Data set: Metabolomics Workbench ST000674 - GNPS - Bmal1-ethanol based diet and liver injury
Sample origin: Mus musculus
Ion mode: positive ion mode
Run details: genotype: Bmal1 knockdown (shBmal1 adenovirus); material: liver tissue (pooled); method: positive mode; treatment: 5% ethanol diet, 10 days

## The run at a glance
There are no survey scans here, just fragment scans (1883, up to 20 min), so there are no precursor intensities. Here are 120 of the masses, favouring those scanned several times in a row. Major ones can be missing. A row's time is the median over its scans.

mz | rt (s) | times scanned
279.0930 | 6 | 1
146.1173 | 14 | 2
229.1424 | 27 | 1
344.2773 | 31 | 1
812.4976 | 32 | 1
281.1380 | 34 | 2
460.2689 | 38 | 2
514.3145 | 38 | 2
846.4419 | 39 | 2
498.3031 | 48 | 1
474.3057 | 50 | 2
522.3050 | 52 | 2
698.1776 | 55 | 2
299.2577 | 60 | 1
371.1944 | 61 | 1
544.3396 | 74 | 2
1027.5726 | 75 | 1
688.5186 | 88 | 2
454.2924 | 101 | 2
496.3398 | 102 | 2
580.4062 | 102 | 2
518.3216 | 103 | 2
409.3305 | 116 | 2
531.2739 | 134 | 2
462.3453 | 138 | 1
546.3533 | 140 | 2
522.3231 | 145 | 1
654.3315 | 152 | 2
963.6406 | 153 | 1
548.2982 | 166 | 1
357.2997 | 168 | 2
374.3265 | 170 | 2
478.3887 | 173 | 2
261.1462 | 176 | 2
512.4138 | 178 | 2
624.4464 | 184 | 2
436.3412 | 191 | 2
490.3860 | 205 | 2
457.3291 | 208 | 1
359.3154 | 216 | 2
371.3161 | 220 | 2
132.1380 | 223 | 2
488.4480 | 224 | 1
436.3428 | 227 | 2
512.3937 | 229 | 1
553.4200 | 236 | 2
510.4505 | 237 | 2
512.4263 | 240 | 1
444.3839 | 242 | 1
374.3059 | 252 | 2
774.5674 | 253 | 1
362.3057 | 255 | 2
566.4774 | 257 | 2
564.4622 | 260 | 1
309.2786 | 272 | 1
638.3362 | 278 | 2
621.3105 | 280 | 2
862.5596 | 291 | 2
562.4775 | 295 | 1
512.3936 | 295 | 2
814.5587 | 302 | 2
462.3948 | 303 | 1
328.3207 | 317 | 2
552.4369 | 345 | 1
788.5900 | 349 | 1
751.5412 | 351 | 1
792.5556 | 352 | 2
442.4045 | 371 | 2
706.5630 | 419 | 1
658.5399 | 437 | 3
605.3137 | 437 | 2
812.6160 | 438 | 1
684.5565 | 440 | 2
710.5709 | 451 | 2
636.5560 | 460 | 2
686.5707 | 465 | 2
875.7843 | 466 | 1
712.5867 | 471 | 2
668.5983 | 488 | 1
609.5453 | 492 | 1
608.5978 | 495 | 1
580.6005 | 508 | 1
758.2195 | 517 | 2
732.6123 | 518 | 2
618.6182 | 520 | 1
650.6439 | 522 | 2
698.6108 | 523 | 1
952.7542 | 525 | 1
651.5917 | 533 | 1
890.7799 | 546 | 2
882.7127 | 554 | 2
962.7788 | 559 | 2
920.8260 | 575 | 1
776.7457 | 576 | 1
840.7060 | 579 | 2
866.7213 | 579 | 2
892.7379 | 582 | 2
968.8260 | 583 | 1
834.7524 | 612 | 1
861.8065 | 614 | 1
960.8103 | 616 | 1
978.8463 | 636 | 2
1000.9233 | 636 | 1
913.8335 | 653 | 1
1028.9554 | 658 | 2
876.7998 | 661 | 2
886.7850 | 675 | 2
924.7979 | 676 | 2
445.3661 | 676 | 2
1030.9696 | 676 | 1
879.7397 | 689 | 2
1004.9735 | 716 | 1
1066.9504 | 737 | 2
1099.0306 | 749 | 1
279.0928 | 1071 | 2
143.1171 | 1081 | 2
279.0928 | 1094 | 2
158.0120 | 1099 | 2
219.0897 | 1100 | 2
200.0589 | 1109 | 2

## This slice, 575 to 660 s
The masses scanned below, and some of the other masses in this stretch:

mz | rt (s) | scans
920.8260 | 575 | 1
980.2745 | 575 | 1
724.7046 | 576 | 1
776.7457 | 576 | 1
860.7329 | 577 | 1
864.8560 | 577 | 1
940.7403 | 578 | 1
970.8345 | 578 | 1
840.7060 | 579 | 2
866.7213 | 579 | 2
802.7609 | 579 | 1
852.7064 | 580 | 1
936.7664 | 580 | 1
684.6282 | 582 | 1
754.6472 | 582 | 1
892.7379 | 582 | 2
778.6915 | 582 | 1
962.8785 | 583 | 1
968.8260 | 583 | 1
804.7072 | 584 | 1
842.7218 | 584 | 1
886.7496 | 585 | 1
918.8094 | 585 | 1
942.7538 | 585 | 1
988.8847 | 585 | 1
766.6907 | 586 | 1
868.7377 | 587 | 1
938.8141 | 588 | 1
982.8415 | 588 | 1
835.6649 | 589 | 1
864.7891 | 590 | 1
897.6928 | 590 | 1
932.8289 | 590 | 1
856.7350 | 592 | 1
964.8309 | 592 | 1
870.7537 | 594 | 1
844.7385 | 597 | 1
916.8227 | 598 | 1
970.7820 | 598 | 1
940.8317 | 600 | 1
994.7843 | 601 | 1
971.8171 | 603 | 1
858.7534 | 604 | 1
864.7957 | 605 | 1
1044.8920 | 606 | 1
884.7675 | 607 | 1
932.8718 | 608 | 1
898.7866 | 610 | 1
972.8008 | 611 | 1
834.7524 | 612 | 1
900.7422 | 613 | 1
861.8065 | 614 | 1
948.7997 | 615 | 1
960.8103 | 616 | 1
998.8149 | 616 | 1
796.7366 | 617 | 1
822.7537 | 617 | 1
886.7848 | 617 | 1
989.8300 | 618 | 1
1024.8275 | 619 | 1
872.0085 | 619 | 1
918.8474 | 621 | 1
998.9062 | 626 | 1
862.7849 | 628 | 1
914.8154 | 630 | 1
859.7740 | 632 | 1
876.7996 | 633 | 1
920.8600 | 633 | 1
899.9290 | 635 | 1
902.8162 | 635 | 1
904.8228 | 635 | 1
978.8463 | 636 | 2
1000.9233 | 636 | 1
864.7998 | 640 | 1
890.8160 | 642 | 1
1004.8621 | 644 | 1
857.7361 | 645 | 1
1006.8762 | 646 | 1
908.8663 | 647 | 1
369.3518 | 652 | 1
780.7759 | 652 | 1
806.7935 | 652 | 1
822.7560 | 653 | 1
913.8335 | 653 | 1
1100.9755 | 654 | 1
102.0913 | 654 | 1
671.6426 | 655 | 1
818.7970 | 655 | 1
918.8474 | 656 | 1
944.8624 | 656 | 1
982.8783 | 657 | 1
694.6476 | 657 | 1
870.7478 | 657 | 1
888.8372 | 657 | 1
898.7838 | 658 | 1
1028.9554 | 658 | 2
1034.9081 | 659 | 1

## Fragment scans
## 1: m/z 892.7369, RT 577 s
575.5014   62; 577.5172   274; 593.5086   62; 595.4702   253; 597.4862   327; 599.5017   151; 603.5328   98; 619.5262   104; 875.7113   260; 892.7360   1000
triacylglycerol; TG 54:8; C57H94O6; [M+NH4]+.
Peak formulas, by exact mass:
  575.5014 C37H67O4+
  577.5172 C37H69O4+
  595.4702 C39H63O4+
  597.4862 C39H65O4+
  599.5017 C39H67O4+
  603.5328 C39H71O4+
  619.5262 C39H71O5+
  875.7113 C57H95O6+ (loss of NH3)
  892.7360 precursor

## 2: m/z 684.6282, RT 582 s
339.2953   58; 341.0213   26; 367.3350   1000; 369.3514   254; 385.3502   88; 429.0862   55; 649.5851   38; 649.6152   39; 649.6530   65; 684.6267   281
Best ion formula, uncertain: C45H82NO3+. Confidence 0.65.
Peak formulas, by exact mass:
  367.3350 C27H43+
  369.3514 C27H45+
  684.6267 precursor
Chance of each structure for C45H78O3 [M+NH4]+:
  0.17 CCCCCCCCC=CCCCCCCCC(=O)OC1CC(O)CC2=CCC3C4CCC(C(C)CCCC(C)C)C4(C)CCC3C21C
  0.12 CCCCCCCCC=CCCCCCCCC(=O)OC1CCC2(C)C(=CC(O)C3C2CCC2(C)C(C(C)CCCC(C)C)CCC32)C1
  0.10 CCCCCCCCC=CCCCCCCCC(=O)OC1C=C2CC(O)CCC2(C)C2CCC3(C)C(C(C)CCCC(C)C)CCC3C12
  0.61 not listed

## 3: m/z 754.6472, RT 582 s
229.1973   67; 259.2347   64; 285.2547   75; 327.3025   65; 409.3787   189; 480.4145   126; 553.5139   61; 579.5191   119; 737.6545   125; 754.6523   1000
Formula: undetermined. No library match.

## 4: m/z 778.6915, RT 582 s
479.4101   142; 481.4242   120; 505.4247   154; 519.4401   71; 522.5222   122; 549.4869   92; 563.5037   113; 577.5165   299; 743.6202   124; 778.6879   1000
The ion is C48H92NO6+. Confidence 1.00. Class: Glycerolipids.
Peak formulas, by exact mass:
  479.4101 C30H55O4+
  481.4242 C30H57O4+
  505.4247 C32H57O4+
  519.4401 C33H59O4+
  522.5222 C34H68NO2+
  549.4869 C35H65O4+
  563.5037 C36H67O4+
  577.5165 C37H69O4+
  778.6879 precursor

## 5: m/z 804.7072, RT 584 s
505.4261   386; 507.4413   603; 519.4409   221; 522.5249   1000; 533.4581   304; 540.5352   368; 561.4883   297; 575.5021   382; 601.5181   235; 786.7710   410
The ion is C50H94NO6+. Confidence 0.98. Class: Glycerolipids.
Peak formulas, by exact mass:
  505.4261 C32H57O4+
  507.4413 C32H59O4+
  519.4409 C33H59O4+
  522.5249 C34H68NO2+
  533.4581 C34H61O4+
  540.5352 C34H70NO3+
  561.4883 C36H65O4+
  575.5021 C37H67O4+
  601.5181 C39H69O4+

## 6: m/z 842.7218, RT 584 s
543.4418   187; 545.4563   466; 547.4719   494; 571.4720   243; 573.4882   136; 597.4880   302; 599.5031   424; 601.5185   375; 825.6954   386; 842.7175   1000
[M+NH4]+ of TG 50:5, C53H92O6 (rule-based lipid annotation).
Peak formulas, by exact mass:
  543.4418 C35H59O4+
  545.4563 C35H61O4+
  547.4719 C35H63O4+
  571.4720 C37H63O4+
  573.4882 C37H65O4+
  597.4880 C39H65O4+
  599.5031 C39H67O4+
  601.5185 C39H69O4+
  825.6954 C53H93O6+ (loss of NH3)
  842.7175 precursor

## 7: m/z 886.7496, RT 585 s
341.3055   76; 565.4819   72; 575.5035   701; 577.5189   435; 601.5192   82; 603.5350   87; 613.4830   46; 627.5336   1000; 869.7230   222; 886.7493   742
Best ion formula, uncertain: C55H100NO7+.
Peak formulas, by exact mass:
  341.3055 C21H41O3+
  565.4819 C35H65O5+
  575.5035 C37H67O4+
  577.5189 C37H69O4+
  601.5192 C39H69O4+
  603.5350 C39H71O4+
  613.4830 C39H65O5+
  627.5336 C41H71O4+
  869.7230 C55H97O7+ (loss of NH3)
  886.7493 precursor

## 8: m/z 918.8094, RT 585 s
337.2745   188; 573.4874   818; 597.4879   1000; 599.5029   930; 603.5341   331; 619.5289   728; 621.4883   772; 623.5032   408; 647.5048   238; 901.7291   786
Best ion formula, uncertain: C57H108NO7+.

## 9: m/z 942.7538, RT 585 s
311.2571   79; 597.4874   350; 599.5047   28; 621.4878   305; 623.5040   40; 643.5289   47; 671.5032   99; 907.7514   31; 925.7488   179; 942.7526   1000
The ion is C61H100NO6+. Confidence 0.99. Class: Glycerolipids.
Peak formulas, by exact mass:
  311.2571 C19H35O3+
  597.4874 C39H65O4+
  599.5047 C39H67O4+
  621.4878 C41H65O4+
  623.5040 C41H67O4+
  643.5289 C41H71O5+
  671.5032 C45H67O4+
  925.7488 C61H99NO5+•
  942.7526 precursor

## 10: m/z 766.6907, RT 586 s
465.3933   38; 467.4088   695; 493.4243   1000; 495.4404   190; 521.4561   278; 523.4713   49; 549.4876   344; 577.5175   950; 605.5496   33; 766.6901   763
Level 3: TG 44:1 | C47H88O6 | [M+NH4]+.
Peak formulas, by exact mass:
  467.4088 C29H55O4+
  493.4243 C31H57O4+
  495.4404 C31H59O4+
  521.4561 C33H61O4+
  523.4713 C33H63O4+
  549.4876 C35H65O4+
  577.5175 C37H69O4+
  766.6901 precursor

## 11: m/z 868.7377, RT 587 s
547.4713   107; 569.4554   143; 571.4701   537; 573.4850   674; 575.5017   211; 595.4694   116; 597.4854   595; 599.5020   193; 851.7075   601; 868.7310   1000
Lipid: TG 52:6 (C55H94O6, [M+NH4]+).
Peak formulas, by exact mass:
  547.4713 C35H63O4+
  569.4554 C37H61O4+
  571.4701 C37H63O4+
  573.4850 C37H65O4+
  575.5017 C37H67O4+
  595.4694 C39H63O4+
  597.4854 C39H65O4+
  599.5020 C39H67O4+
  868.7310 precursor

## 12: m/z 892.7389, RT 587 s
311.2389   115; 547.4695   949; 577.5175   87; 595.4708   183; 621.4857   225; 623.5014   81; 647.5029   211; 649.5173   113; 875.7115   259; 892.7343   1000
Level 3: TG 54:8 | C57H94O6 | [M+NH4]+. Only the total of carbons and double bonds is known.
Peak formulas, by exact mass:
  311.2389 C22H31O+
  547.4695 C35H63O4+
  577.5175 C37H69O4+
  595.4708 C39H63O4+
  621.4857 C41H65O4+
  623.5014 C41H67O4+
  647.5029 C43H67O4+
  649.5173 C43H69O4+
  875.7115 C57H95O6+ (loss of NH3)
  892.7343 precursor

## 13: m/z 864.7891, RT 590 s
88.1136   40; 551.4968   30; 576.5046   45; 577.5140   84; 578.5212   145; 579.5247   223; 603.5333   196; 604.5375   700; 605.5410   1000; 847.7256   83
Best ion formula, uncertain: C54H104NO6+. The selected precursor is its M+2 isotope peak. Confidence 0.67.

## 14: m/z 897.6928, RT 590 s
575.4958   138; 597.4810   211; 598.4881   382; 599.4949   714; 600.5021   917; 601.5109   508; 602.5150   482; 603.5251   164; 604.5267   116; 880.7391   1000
The ion is C57H94NaO6+. This ion alone may not settle the call.

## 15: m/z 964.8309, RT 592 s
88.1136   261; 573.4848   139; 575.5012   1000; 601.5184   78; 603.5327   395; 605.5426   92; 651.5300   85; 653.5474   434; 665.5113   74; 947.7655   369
Best ion formula, uncertain: C62H110NO6+. Confidence 0.73.
Peak formulas, by exact mass:
  573.4848 C37H65O4+
  575.5012 C37H67O4+
  601.5184 C39H69O4+
  603.5327 C39H71O4+
  653.5474 C43H73O4+
  665.5113 C43H69O5+

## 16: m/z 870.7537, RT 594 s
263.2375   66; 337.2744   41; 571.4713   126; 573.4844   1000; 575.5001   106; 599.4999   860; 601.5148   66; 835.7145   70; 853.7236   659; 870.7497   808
[M+NH4]+ of TG 52:5, C55H96O6 (rule-based lipid annotation).
Peak formulas, by exact mass:
  263.2375 C18H31O+
  337.2744 C21H37O3+
  571.4713 C37H63O4+
  835.7145 C55H95O5+ (loss of H2O + NH3)
  853.7236 C55H97O6+ (loss of NH3)
  870.7497 precursor

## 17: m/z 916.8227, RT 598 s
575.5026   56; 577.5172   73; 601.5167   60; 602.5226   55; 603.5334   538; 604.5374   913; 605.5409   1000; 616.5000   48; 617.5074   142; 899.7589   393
The ion is C58H108NO6+. Confidence 0.92. Class: Glycerolipids. The selected precursor is its M+2 isotope peak.

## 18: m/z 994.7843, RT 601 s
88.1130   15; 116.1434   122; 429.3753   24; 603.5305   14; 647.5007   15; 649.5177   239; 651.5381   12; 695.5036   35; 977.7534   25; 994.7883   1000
Best ion formula, uncertain: C65H104NO6+. Confidence 0.64.
Peak formulas, by exact mass:
  429.3753 C29H49O2+
  647.5007 C43H67O4+
  649.5177 C43H69O4+
  695.5036 C47H67O4+
  994.7883 precursor

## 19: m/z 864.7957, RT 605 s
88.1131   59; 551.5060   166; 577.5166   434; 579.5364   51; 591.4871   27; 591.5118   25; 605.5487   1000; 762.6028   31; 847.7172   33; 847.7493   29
Lipid: TG 51:1 (C54H102O6, [M+NH4]+).
Peak formulas, by exact mass:
  551.5060 C35H67O4+
  577.5166 C37H69O4+
  579.5364 C37H71O4+
  605.5487 C39H73O4+

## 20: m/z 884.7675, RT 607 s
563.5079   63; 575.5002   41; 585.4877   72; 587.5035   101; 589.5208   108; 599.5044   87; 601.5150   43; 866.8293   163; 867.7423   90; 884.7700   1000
The ion is C56H102NO6+. Confidence 0.99. Class: Glycerolipids.
Peak formulas, by exact mass:
  563.5079 C39H65NO+•
  585.4877 C38H65O4+
  587.5035 C38H67O4+
  589.5208 C38H69O4+
  599.5044 C39H67O4+
  867.7423 C56H99O6+ (loss of NH3)
  884.7700 precursor

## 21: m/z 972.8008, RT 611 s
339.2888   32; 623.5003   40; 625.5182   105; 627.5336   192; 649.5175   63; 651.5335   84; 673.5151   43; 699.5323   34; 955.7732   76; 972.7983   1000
Lipid: TG 60:10 (C63H102O6, [M+NH4]+).
Peak formulas, by exact mass:
  339.2888 C21H39O3+
  623.5003 C41H67O4+
  625.5182 C41H69O4+
  627.5336 C41H71O4+
  649.5175 C43H69O4+
  651.5335 C43H71O4+
  699.5323 C47H71O4+
  955.7732 C63H103O6+ (loss of NH3)
  972.7983 precursor

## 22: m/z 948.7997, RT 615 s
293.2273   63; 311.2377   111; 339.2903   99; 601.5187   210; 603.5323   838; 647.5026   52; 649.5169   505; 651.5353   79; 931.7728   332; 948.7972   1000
Lipid: TG 58:8 (C61H102O6, [M+NH4]+).
Peak formulas, by exact mass:
  293.2273 C22H29+
  311.2377 C22H31O+
  339.2903 C21H39O3+
  601.5187 C39H69O4+
  603.5323 C39H71O4+
  647.5026 C43H67O4+
  649.5169 C43H69O4+
  651.5353 C43H71O4+
  931.7728 C61H103O6+ (loss of NH3)
  948.7972 precursor

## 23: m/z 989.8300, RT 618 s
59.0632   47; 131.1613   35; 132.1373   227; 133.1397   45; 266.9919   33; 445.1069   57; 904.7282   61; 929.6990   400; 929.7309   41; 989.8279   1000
Best ion formula, uncertain: C63H109N2O6+. This ion alone may not settle the call.

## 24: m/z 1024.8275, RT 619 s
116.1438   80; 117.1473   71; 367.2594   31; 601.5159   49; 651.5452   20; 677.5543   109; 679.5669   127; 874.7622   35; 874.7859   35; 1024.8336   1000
Best ion formula, uncertain: C67H110NO6+. Confidence 0.61.
Peak formulas, by exact mass:
  601.5159 C39H69O4+
  651.5452 C39H73NO6+•
  679.5669 C45H75O4+
  874.7622 C58H100NO4+
  874.7859 C55H104NO6+
  1024.8336 precursor

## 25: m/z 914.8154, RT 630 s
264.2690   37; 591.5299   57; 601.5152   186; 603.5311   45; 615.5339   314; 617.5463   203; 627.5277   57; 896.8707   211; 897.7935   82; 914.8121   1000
triacylglycerol; TG 55:4; C58H104O6; [M+NH4]+.
Peak formulas, by exact mass:
  264.2690 C18H34N+
  615.5339 C40H71O4+
  897.7935 C58H105O6+ (loss of NH3)
  914.8121 precursor

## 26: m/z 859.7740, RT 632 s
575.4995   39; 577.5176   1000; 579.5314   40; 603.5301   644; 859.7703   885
Best ion formula, uncertain: C55H103O6+. This ion alone may not settle the call. Confidence 0.50.
Peak formulas, by exact mass:
  577.5176 C37H69O4+
  859.7703 precursor

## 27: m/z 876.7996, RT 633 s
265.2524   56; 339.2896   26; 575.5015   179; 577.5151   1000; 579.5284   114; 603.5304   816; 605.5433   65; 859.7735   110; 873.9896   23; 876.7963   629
[M+NH4]+ of TG 52:2, C55H102O6 (rule-based lipid annotation). Only the total of carbons and double bonds is known.
Peak formulas, by exact mass:
  265.2524 C18H33O+
  575.5015 C37H67O4+
  859.7735 C55H103O6+ (loss of NH3)
  876.7963 precursor

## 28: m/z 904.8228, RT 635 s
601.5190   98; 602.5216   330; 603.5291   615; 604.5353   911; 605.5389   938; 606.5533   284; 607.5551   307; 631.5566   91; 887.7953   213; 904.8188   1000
The ion is C57H108NO6+. The selected precursor is its M+2 isotope peak.

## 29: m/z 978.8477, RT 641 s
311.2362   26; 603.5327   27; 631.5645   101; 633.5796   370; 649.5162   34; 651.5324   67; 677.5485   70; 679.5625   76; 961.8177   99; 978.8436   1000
[M+NH4]+ of TG 60:7, C63H108O6 (rule-based lipid annotation).
Peak formulas, by exact mass:
  311.2362 C22H31O+
  603.5327 C39H71O4+
  631.5645 C41H75O4+
  633.5796 C41H77O4+
  649.5162 C43H69O4+
  651.5324 C43H71O4+
  677.5485 C45H73O4+
  679.5625 C45H75O4+
  961.8177 C63H109O6+ (loss of NH3)
  978.8436 precursor

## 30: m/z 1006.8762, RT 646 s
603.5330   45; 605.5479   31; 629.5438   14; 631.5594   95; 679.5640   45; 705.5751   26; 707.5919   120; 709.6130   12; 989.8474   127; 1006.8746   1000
Best ion formula, uncertain: C65H114NO6+. The selected precursor is its M+2 isotope peak.

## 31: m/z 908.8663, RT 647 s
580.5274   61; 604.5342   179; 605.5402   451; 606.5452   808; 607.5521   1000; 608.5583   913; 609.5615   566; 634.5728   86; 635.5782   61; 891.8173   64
The ion is C57H114NO6+.

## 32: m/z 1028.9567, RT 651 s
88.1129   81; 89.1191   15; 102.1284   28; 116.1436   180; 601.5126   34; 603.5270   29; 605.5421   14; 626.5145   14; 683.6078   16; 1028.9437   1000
Best ion formula, uncertain: C66H126NO6+. Confidence 0.80. Class: Glycerolipids.

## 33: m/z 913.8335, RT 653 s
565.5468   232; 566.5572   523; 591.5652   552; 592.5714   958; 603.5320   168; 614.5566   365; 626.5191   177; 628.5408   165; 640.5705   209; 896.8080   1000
Best ion formula, uncertain: C58H109N2O5+. Confidence 0.54.
Peak formulas, by exact mass:
  565.5468 C39H69N2+
  592.5714 C41H72N2+•
  603.5320 C39H71O4+
  628.5408 C41H72O4+•
  896.8080 C58H106NO5+ (loss of NH3)

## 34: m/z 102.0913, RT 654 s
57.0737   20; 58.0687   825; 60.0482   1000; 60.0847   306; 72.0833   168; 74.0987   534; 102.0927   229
Best ion formula, uncertain: C5H12NO+.

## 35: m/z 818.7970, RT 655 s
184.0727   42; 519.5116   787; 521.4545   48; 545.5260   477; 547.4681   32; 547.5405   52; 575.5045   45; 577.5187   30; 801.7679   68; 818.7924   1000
Best ion formula, uncertain: C53H104NO4+. This ion alone may not settle the call. Confidence 0.80.
Peak formulas, by exact mass:
  519.5116 C35H67O2+
  521.4545 C33H61O4+
  801.7679 C53H101O4+ (loss of NH3)
  818.7924 precursor

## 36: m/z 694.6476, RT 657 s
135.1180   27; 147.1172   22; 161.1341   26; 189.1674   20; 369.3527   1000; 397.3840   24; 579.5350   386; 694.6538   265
Best ion formula, uncertain: C47H84NO2+. Confidence 0.78. Class: Steroids and steroid derivatives.
Peak formulas, by exact mass:
  369.3527 C27H45+
  579.5350 C40H69NO+•
  694.6538 precursor

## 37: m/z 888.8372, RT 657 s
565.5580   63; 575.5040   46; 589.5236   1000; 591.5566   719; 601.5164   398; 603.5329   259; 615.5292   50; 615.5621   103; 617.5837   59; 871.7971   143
The ion is C57H110NO5+. This scan alone may not settle the call.

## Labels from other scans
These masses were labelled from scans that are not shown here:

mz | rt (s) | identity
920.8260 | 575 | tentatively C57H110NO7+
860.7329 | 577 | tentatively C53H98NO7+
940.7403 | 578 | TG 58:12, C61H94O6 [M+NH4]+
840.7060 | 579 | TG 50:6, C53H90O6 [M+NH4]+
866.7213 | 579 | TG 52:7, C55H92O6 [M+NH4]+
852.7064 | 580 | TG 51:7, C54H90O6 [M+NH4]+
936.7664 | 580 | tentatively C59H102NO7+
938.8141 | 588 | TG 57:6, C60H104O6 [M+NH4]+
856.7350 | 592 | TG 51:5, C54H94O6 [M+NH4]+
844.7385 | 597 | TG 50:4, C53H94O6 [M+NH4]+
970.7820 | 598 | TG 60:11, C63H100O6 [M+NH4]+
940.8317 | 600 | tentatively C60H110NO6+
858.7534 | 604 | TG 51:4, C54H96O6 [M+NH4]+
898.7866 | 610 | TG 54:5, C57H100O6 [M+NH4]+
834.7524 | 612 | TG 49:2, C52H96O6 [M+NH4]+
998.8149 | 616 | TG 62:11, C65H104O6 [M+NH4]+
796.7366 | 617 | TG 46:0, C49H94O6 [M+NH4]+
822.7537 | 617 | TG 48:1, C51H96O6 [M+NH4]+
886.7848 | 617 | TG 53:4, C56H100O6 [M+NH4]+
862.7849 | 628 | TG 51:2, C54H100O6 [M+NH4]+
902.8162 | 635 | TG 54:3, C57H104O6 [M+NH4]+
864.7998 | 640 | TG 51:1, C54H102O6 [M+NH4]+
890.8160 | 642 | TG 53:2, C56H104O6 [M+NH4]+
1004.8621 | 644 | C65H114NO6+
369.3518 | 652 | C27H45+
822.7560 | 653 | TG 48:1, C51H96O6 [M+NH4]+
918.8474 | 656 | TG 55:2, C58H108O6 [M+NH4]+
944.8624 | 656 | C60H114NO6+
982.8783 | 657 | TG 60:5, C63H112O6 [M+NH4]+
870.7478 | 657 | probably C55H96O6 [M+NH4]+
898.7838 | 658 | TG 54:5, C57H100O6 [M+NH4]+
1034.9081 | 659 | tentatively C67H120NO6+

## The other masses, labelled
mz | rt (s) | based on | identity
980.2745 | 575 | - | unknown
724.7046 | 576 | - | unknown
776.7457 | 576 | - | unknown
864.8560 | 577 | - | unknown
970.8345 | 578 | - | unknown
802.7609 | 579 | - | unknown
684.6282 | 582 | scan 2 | tentatively C45H82NO3+
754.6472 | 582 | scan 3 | unknown
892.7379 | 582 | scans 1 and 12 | TG 54:8, C57H94O6 [M+NH4]+
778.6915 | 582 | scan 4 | C48H92NO6+
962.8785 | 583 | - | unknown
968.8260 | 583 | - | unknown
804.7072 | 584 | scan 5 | C50H94NO6+
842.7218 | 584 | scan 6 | TG 50:5, C53H92O6 [M+NH4]+
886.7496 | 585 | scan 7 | tentatively C55H100NO7+
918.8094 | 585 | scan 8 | tentatively C57H108NO7+
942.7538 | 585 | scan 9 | C61H100NO6+
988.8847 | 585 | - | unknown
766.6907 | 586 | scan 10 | TG 44:1, C47H88O6 [M+NH4]+
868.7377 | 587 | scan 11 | TG 52:6, C55H94O6 [M+NH4]+
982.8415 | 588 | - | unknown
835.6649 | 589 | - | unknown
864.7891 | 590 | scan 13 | perhaps an isotope peak of C54H104NO6+
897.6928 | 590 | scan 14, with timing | probably C57H94NaO6+, though it may just be [M+2Na-H]+ of the molecule that gives 870.7537 (TG 52:5)
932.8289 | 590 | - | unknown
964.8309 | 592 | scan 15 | tentatively C62H110NO6+
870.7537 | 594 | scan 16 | TG 52:5, C55H96O6 [M+NH4]+
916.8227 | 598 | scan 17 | perhaps an isotope peak of C58H108NO6+
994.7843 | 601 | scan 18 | tentatively C65H104NO6+
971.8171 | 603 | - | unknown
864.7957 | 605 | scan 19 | TG 51:1, C54H102O6 [M+NH4]+
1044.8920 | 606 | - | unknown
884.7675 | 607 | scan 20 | C56H102NO6+
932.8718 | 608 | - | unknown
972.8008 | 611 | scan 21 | TG 60:10, C63H102O6 [M+NH4]+
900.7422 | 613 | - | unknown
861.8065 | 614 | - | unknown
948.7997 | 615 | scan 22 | TG 58:8, C61H102O6 [M+NH4]+
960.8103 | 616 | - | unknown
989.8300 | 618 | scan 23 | tentatively C63H109N2O6+
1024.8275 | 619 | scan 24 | tentatively C67H110NO6+
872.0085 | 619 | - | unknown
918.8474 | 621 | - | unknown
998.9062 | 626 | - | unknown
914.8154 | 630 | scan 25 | TG 55:4, C58H104O6 [M+NH4]+
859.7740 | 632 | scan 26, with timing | probably [M+H]+ of the molecule that gives 876.7996 (TG 52:2)
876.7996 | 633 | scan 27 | TG 52:2, C55H102O6 [M+NH4]+
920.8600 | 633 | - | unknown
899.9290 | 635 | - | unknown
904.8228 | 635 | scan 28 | perhaps an isotope peak of C57H108NO6+
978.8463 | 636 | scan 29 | TG 60:7, C63H108O6 [M+NH4]+
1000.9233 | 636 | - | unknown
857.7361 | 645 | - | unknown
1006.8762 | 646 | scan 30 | perhaps an isotope peak of C65H114NO6+
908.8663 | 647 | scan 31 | probably C57H114NO6+
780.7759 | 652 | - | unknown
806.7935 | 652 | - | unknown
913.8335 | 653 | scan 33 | tentatively C58H109N2O5+
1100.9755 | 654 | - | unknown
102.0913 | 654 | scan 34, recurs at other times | tentatively C5H12NO+ (perhaps background, or a peak's tail)
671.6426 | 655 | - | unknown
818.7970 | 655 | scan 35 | tentatively C53H104NO4+
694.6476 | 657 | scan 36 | tentatively C47H84NO2+
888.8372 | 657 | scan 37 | probably C57H110NO5+
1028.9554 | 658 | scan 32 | tentatively C66H126NO6+

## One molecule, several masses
- At 633 s, 2 masses probably come from one molecule, TG 52:2 (C55H102O6): 876.7996 [M+NH4]+ and 859.7740 [M+H]+.